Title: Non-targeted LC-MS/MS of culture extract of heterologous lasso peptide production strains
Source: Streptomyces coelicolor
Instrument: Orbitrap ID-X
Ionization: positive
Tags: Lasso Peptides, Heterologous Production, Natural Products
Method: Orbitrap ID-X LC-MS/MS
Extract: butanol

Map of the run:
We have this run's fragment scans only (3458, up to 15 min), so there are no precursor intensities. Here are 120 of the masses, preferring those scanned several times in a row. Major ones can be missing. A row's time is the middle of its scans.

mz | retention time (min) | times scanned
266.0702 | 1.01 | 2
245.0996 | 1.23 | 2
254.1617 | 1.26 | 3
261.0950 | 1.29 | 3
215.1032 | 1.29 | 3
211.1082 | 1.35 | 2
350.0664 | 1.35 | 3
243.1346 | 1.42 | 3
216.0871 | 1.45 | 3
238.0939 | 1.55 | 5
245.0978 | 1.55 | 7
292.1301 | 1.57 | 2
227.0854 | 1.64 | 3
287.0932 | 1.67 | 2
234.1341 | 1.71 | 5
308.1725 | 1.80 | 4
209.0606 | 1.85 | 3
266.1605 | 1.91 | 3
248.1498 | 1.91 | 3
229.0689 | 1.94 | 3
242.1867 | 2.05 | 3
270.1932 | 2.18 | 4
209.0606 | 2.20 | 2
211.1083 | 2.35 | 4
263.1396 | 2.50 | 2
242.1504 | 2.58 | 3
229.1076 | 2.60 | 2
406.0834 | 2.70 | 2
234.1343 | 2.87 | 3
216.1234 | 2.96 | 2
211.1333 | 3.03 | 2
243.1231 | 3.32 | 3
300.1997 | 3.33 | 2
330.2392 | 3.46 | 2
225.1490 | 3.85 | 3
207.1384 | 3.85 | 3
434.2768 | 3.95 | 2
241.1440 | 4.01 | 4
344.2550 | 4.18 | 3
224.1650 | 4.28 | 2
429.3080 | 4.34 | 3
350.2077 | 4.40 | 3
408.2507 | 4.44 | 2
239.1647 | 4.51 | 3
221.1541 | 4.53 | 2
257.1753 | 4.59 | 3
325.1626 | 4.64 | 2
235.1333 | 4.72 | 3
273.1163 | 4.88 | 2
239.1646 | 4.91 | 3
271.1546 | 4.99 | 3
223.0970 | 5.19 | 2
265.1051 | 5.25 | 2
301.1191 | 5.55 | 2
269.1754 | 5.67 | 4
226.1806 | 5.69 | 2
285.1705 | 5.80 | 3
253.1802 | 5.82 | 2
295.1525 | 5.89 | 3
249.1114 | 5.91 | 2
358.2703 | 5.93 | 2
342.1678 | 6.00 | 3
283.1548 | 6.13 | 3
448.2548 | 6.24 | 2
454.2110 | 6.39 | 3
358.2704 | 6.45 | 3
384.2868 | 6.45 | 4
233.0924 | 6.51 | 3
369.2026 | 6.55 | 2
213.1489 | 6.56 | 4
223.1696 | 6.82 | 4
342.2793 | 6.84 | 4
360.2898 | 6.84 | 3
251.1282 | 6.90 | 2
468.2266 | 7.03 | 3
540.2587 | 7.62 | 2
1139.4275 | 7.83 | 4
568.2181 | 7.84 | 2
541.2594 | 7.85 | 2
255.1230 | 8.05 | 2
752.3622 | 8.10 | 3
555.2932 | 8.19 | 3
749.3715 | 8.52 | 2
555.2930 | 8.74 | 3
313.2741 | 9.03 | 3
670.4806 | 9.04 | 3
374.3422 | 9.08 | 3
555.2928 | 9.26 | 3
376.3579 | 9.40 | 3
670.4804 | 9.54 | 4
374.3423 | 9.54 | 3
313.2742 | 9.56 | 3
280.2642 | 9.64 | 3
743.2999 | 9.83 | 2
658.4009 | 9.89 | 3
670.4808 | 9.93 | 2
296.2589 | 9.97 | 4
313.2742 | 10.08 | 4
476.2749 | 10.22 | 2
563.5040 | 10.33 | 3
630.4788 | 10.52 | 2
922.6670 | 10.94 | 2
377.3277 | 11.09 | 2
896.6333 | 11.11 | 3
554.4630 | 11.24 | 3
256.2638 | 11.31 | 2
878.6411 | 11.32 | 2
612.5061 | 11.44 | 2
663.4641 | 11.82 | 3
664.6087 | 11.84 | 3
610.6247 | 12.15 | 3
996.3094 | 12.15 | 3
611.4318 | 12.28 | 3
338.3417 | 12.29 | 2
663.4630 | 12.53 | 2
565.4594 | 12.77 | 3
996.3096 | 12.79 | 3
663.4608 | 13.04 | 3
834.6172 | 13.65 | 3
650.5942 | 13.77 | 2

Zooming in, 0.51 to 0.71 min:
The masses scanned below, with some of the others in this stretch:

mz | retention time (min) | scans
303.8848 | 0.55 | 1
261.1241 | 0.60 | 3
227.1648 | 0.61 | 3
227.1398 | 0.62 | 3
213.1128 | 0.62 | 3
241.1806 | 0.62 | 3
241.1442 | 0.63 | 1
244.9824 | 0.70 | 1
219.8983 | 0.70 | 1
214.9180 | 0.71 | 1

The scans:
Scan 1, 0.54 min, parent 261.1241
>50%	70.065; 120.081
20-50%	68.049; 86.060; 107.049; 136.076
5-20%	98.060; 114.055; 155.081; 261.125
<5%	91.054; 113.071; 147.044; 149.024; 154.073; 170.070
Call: Composition C14H17N2O3+; not identified further.
Annotated peaks: 68.049: C4H6N+; 70.065: C4H8N+; 86.060: C4H8NO+; 91.054: C7H7+; 98.060: C5H8NO+; 107.049: C7H7O+; 113.071: C5H9N2O+; 114.055: C5H8NO2+; 120.081: C8H10N+; 136.076: C8H10NO+; 149.024: C8H5O3+; 155.081: C7H11N2O2+; 261.125: C14H17N2O3+ (precursor)

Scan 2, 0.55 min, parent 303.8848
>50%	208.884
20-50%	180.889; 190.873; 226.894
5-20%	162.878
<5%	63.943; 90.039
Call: Reads as inorganic or metal-containing ion.

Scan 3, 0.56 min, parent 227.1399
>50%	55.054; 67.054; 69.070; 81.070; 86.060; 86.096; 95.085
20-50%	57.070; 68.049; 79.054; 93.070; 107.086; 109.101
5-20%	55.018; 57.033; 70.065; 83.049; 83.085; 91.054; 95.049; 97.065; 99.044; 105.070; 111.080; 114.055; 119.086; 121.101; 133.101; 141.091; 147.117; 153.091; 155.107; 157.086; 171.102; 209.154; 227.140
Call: Ion C11H19N2O3+, likely [M+H]+ of C11H18N2O3; structure open.
Ranked candidates for C11H18N2O3 [M+H]+: CC(C)CC1NC(=O)C2C(O)CCN2C1=O, p=0.14; something else, p=0.86
Annotated peaks: 55.018: C3H3O+; 55.054: C4H7+; 57.033: C3H5O+; 57.070: C4H9+; 67.054: C5H7+; 68.049: C4H6N+; 69.070: C5H9+; 70.065: C4H8N+; 79.054: C6H7+; 81.070: C6H9+; 83.049: C5H7O+; 83.085: C6H11+; 86.060: C4H8NO+; 86.096: C5H12N+; 91.054: C7H7+; 93.070: C7H9+; 95.049: C6H7O+; 95.085: C7H11+; 97.065: C6H9O+; 99.044: C5H7O2+; 105.070: C8H9+; 107.086: C8H11+; 109.101: C8H13+; 111.080: C7H11O+; 114.055: C5H8NO2+; 119.086: C9H11+; 121.101: C9H13+; 133.101: C10H13+ (CH6N2O3 lost); 141.091: C8H13O2+ (C3H6N2O lost); 153.091: C9H13O2+ (C2H6N2O lost); 155.107: C9H15O2+ (C2H4N2O lost); 157.086: C8H13O3+ (C3H6N2 lost); 171.102: C9H15O3+ (C2H4N2 lost); 227.140: C11H19N2O3+ (precursor)

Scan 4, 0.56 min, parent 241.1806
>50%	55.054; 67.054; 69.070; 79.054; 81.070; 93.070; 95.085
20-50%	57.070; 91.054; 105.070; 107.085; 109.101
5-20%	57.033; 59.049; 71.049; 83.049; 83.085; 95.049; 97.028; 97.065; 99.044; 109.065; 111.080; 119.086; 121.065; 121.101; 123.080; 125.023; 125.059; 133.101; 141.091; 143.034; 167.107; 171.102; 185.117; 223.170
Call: Composition C14H25O3+; not identified further.
Annotated peaks: 55.054: C4H7+; 57.033: C3H5O+; 57.070: C4H9+; 59.049: C3H7O+; 67.054: C5H7+; 69.070: C5H9+; 71.049: C4H7O+; 79.054: C6H7+; 81.070: C6H9+; 83.049: C5H7O+; 83.085: C6H11+; 91.054: C7H7+; 93.070: C7H9+; 95.049: C6H7O+; 95.085: C7H11+; 97.028: C5H5O2+; 97.065: C6H9O+; 99.044: C5H7O2+; 105.070: C8H9+; 107.085: C8H11+; 109.065: C7H9O+; 109.101: C8H13+; 111.080: C7H11O+; 119.086: C9H11+; 121.065: C8H9O+; 121.101: C9H13+; 123.080: C8H11O+; 125.059: C7H9O2+; 141.091: C8H13O2+; 167.107: C10H15O2+ (C4H10O lost); 171.102: C9H15O3+ (C5H10 lost); 185.117: C10H17O3+ (C4H8 lost); 223.170: C14H23O2+ (H2O lost)

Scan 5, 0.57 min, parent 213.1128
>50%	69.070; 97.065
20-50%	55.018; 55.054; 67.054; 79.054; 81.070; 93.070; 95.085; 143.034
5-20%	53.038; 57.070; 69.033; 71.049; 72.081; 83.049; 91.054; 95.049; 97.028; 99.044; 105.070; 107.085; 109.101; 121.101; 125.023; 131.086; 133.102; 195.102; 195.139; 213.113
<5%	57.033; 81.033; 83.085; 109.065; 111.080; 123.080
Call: Composition C11H17O4+; not identified further.
Annotated peaks: 53.038: C4H5+; 55.018: C3H3O+; 55.054: C4H7+; 57.033: C3H5O+; 57.070: C4H9+; 67.054: C5H7+; 69.033: C4H5O+; 69.070: C5H9+; 71.049: C4H7O+; 79.054: C6H7+; 81.070: C6H9+; 83.049: C5H7O+; 91.054: C7H7+; 93.070: C7H9+; 95.049: C6H7O+; 95.085: C7H11+; 97.028: C5H5O2+; 97.065: C6H9O+; 99.044: C5H7O2+; 105.070: C8H9+; 107.085: C8H11+; 109.065: C7H9O+; 109.101: C8H13+; 111.080: C7H11O+; 121.101: C9H13+ (C2H4O4 lost); 123.080: C8H11O+ (C3H6O3 lost); 125.023: C6H5O3+ (C5H12O lost); 131.086: C10H11+; 133.102: C10H13+ (CH4O4 lost); 143.034: C6H7O4+ (C5H10 lost); 195.102: C11H15O3+ (H2O lost); 213.113: C11H17O4+ (precursor)

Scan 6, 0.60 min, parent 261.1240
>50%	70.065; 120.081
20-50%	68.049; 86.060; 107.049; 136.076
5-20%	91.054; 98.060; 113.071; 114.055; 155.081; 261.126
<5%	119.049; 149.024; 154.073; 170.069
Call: Composition C14H17N2O3+; not identified further. Class: Carboxylic acids and derivatives.
Annotated peaks: 68.049: C4H6N+; 70.065: C4H8N+; 86.060: C4H8NO+; 91.054: C7H7+; 98.060: C5H8NO+; 107.049: C7H7O+; 113.071: C5H9N2O+; 114.055: C5H8NO2+; 119.049: C8H7O+; 120.081: C8H10N+; 136.076: C8H10NO+; 149.024: C8H5O3+; 155.081: C7H11N2O2+; 261.126: C14H17N2O3+ (precursor)

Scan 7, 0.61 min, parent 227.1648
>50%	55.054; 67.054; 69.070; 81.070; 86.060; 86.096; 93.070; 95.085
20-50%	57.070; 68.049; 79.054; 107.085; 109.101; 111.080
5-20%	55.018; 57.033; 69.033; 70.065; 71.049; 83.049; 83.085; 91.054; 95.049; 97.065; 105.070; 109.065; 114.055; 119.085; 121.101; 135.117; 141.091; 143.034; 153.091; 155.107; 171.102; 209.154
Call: Neutral losses: H2O to 209.154, C4H8 to 171.102. Low-mass fragments fit 171.102 C9H15O3+, 155.107 C9H15O2+, 141.091 C8H13O2+, 135.117 C10H15+, 121.101 C9H13+, 111.080 C7H11O+, 109.101 C8H13+, 109.065 C7H9O+, 107.085 C8H11+, 97.065 C6H9O+, 95.085 C7H11+, 95.049 C6H7O+, 93.070 C7H9+, 83.085 C6H11+, 83.049 C5H7O+, 81.070 C6H9+, 79.054 C6H7+, 71.049 C4H7O+, 69.070 C5H9+, 69.033 C4H5O+, 67.054 C5H7+, 57.070 C4H9+, 57.033 C3H5O+, 55.054 C4H7+, 55.018 C3H3O+.

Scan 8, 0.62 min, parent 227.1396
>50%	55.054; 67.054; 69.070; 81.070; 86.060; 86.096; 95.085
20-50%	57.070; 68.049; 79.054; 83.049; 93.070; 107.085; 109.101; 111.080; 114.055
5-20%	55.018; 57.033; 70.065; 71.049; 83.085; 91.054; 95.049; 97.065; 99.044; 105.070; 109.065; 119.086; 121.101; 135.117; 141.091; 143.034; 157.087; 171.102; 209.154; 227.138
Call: Ion C11H19N2O3+, likely [M+H]+ of C11H18N2O3; structure open. Class: Carboxylic acids and derivatives.
Ranked candidates for C11H18N2O3 [M+H]+: CC(C)CC1NC(=O)C2C(O)CCN2C1=O, p=0.14; something else, p=0.86
Annotated peaks: 55.018: C3H3O+; 55.054: C4H7+; 57.033: C3H5O+; 57.070: C4H9+; 67.054: C5H7+; 68.049: C4H6N+; 69.070: C5H9+; 70.065: C4H8N+; 71.049: C4H7O+; 79.054: C6H7+; 81.070: C6H9+; 83.049: C5H7O+; 83.085: C6H11+; 86.060: C4H8NO+; 86.096: C5H12N+; 91.054: C7H7+; 93.070: C7H9+; 95.049: C6H7O+; 95.085: C7H11+; 97.065: C6H9O+; 99.044: C5H7O2+; 105.070: C8H9+; 107.085: C8H11+; 109.065: C7H9O+; 109.101: C8H13+; 111.080: C7H11O+; 114.055: C5H8NO2+; 119.086: C9H11+; 121.101: C9H13+; 135.117: C10H15+ (CH4N2O3 lost); 141.091: C8H13O2+ (C3H6N2O lost); 157.087: C8H13O3+ (C3H6N2 lost); 171.102: C9H15O3+ (C2H4N2 lost); 227.138: C11H19N2O3+ (precursor)

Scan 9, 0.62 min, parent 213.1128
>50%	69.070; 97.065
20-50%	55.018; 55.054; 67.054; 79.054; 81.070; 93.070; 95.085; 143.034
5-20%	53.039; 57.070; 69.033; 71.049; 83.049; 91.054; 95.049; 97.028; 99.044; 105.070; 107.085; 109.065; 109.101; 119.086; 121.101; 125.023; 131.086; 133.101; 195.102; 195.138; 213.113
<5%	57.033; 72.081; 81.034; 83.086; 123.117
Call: Composition C11H17O4+; not identified further.
Annotated peaks: 53.039: C4H5+; 55.018: C3H3O+; 55.054: C4H7+; 57.033: C3H5O+; 57.070: C4H9+; 67.054: C5H7+; 69.033: C4H5O+; 69.070: C5H9+; 71.049: C4H7O+; 79.054: C6H7+; 81.034: C5H5O+; 81.070: C6H9+; 83.049: C5H7O+; 83.086: C6H11+; 91.054: C7H7+; 93.070: C7H9+; 95.049: C6H7O+; 95.085: C7H11+; 97.028: C5H5O2+; 97.065: C6H9O+; 99.044: C5H7O2+; 105.070: C8H9+; 107.085: C8H11+; 109.065: C7H9O+; 109.101: C8H13+; 119.086: C9H11+ (C2H6O4 lost); 121.101: C9H13+ (C2H4O4 lost); 125.023: C6H5O3+ (C5H12O lost); 131.086: C10H11+; 133.101: C10H13+ (CH4O4 lost); 143.034: C6H7O4+ (C5H10 lost); 195.102: C11H15O3+ (H2O lost); 213.113: C11H17O4+ (precursor)

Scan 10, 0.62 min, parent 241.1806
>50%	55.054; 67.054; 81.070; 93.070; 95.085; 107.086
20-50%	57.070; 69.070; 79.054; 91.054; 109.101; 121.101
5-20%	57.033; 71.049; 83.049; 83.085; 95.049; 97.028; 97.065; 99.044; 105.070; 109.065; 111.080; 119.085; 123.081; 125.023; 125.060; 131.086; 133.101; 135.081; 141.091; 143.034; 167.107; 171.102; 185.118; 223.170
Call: Composition C14H25O3+; not identified further.
Annotated peaks: 55.054: C4H7+; 57.033: C3H5O+; 57.070: C4H9+; 67.054: C5H7+; 69.070: C5H9+; 71.049: C4H7O+; 79.054: C6H7+; 81.070: C6H9+; 83.049: C5H7O+; 83.085: C6H11+; 91.054: C7H7+; 93.070: C7H9+; 95.049: C6H7O+; 95.085: C7H11+; 97.028: C5H5O2+; 97.065: C6H9O+; 99.044: C5H7O2+; 105.070: C8H9+; 107.086: C8H11+; 109.065: C7H9O+; 109.101: C8H13+; 111.080: C7H11O+; 119.085: C9H11+; 121.101: C9H13+; 123.081: C8H11O+; 125.060: C7H9O2+; 131.086: C10H11+; 141.091: C8H13O2+; 167.107: C10H15O2+ (C4H10O lost); 171.102: C9H15O3+ (C5H10 lost); 185.118: C10H17O3+ (C4H8 lost); 223.170: C14H23O2+ (H2O lost)

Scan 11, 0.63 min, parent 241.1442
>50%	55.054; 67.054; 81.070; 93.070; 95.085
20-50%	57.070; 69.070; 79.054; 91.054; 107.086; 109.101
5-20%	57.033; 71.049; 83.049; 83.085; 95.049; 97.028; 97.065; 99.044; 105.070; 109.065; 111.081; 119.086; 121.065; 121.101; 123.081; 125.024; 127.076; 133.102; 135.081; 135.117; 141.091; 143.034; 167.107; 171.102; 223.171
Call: Composition C13H21O4+; not identified further.
Annotated peaks: 55.054: C4H7+; 57.033: C3H5O+; 57.070: C4H9+; 67.054: C5H7+; 69.070: C5H9+; 71.049: C4H7O+; 79.054: C6H7+; 81.070: C6H9+; 83.049: C5H7O+; 83.085: C6H11+; 91.054: C7H7+; 93.070: C7H9+; 95.049: C6H7O+; 95.085: C7H11+; 97.028: C5H5O2+; 97.065: C6H9O+; 99.044: C5H7O2+; 105.070: C8H9+; 107.086: C8H11+; 109.065: C7H9O+; 109.101: C8H13+; 111.081: C7H11O+; 119.086: C9H11+; 121.065: C8H9O+; 121.101: C9H13+; 123.081: C8H11O+; 125.024: C6H5O3+; 127.076: C7H11O2+; 133.102: C10H13+; 135.081: C9H11O+; 135.117: C10H15+; 141.091: C8H13O2+; 143.034: C6H7O4+ (C7H14 lost); 167.107: C10H15O2+ (C3H6O2 lost); 171.102: C9H15O3+ (C4H6O lost)

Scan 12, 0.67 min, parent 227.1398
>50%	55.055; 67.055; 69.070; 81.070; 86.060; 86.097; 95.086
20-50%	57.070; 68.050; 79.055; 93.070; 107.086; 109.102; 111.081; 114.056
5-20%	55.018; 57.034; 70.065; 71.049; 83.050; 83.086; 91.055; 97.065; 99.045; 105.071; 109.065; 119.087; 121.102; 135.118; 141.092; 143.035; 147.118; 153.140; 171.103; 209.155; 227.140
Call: Ion C11H19N2O3+, likely [M+H]+ of C11H18N2O3; structure open.
Ranked candidates for C11H18N2O3 [M+H]+: CC(C)CC1NC(=O)C2C(O)CCN2C1=O, p=0.14; something else, p=0.86
Annotated peaks: 55.018: C3H3O+; 55.055: C4H7+; 57.034: C3H5O+; 57.070: C4H9+; 67.055: C5H7+; 68.050: C4H6N+; 69.070: C5H9+; 70.065: C4H8N+; 71.049: C4H7O+; 79.055: C6H7+; 81.070: C6H9+; 83.050: C5H7O+; 83.086: C6H11+; 86.060: C4H8NO+; 86.097: C5H12N+; 91.055: C7H7+; 93.070: C7H9+; 95.086: C7H11+; 97.065: C6H9O+; 99.045: C5H7O2+; 105.071: C8H9+; 107.086: C8H11+; 109.065: C7H9O+; 109.102: C8H13+; 111.081: C7H11O+; 114.056: C5H8NO2+; 121.102: C9H13+; 153.140: C9H17N2+ (C2H2O3 lost); 227.140: C11H19N2O3+ (precursor)

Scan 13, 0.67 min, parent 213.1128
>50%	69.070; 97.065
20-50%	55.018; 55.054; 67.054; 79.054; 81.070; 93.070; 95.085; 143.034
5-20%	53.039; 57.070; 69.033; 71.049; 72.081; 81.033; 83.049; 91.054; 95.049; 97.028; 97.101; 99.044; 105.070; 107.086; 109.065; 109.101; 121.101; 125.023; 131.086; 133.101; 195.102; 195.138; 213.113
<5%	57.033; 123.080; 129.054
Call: Composition C11H17O4+; not identified further.
Annotated peaks: 53.039: C4H5+; 55.018: C3H3O+; 55.054: C4H7+; 57.070: C4H9+; 67.054: C5H7+; 69.033: C4H5O+; 69.070: C5H9+; 71.049: C4H7O+; 79.054: C6H7+; 81.033: C5H5O+; 81.070: C6H9+; 83.049: C5H7O+; 91.054: C7H7+; 93.070: C7H9+; 95.049: C6H7O+; 95.085: C7H11+; 97.028: C5H5O2+; 97.065: C6H9O+; 97.101: C7H13+; 99.044: C5H7O2+; 105.070: C8H9+; 107.086: C8H11+; 109.065: C7H9O+; 109.101: C8H13+; 121.101: C9H13+ (C2H4O4 lost); 125.023: C6H5O3+ (C5H12O lost); 131.086: C10H11+; 133.101: C10H13+ (CH4O4 lost); 143.034: C6H7O4+ (C5H10 lost); 195.102: C11H15O3+ (H2O lost); 213.113: C11H17O4+ (precursor)

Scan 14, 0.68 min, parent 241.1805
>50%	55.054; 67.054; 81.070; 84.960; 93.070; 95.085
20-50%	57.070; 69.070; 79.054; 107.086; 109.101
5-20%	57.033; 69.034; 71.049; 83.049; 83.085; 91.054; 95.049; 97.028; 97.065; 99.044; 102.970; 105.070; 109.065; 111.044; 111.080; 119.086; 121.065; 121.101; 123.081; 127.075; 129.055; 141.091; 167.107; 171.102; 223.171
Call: Ion C14H25O3+, likely [M+H]+ of C14H24O3; structure open.
Annotated peaks: 55.054: C4H7+; 57.033: C3H5O+; 57.070: C4H9+; 67.054: C5H7+; 69.034: C4H5O+; 69.070: C5H9+; 71.049: C4H7O+; 79.054: C6H7+; 81.070: C6H9+; 83.049: C5H7O+; 83.085: C6H11+; 91.054: C7H7+; 93.070: C7H9+; 95.049: C6H7O+; 95.085: C7H11+; 97.028: C5H5O2+; 97.065: C6H9O+; 99.044: C5H7O2+; 105.070: C8H9+; 107.086: C8H11+; 109.065: C7H9O+; 109.101: C8H13+; 111.044: C6H7O2+; 111.080: C7H11O+; 119.086: C9H11+; 121.065: C8H9O+; 121.101: C9H13+; 123.081: C8H11O+; 127.075: C7H11O2+; 129.055: C6H9O3+; 141.091: C8H13O2+; 167.107: C10H15O2+ (C4H10O lost); 171.102: C9H15O3+ (C5H10 lost)

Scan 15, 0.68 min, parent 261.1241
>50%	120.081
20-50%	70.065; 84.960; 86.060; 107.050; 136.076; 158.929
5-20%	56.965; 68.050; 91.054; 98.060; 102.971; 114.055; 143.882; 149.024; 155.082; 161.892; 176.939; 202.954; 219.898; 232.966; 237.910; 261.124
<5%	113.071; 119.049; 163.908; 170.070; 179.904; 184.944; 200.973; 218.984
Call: Ion C14H17N2O3+, likely [M+H]+ of C14H16N2O3; structure open. Class: Carboxylic acids and derivatives. A better scan would help confirm this.
Ranked candidates for C14H16N2O3 [M+H]+: cyclo(Phe-4-Hyp), O=C1C(Cc2ccccc2)N=C(O)C2CC(O)CN12, p=0.17; cyclo(-L-Phe-D-6-Hyp), O=C1C(Cc2ccccc2)N=C(O)C2(O)CCCN12, p=0.08; cyclo(tyrosyl-prolyl), O=C1NC(Cc2ccc(O)cc2)C(=O)N2CCCC12, p=0.05; something else, p=0.70
Annotated peaks: 68.050: C4H6N+; 70.065: C4H8N+; 86.060: C4H8NO+; 91.054: C7H7+; 98.060: C5H8NO+; 107.050: C7H7O+; 114.055: C5H8NO2+; 120.081: C8H10N+; 136.076: C8H10NO+; 149.024: C8H5O3+; 261.124: C14H17N2O3+ (precursor)

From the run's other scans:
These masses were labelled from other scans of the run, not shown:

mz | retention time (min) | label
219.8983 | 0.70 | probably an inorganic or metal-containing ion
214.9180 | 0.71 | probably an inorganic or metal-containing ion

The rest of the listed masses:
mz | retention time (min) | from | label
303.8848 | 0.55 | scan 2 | probably an inorganic or metal-containing ion
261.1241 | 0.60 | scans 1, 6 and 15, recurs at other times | probably C14H16N2O3 [M+H]+ (perhaps background, or a peak's tail)
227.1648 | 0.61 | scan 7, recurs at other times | unknown (perhaps background, or a peak's tail)
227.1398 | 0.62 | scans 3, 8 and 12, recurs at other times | probably C11H18N2O3 [M+H]+ (perhaps background, or a peak's tail)
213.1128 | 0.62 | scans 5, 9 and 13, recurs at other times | C11H17O4+ (perhaps background, or a peak's tail)
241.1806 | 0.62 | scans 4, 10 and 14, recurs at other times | probably C14H24O3 [M+H]+ (perhaps background, or a peak's tail)
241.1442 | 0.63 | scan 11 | C13H21O4+
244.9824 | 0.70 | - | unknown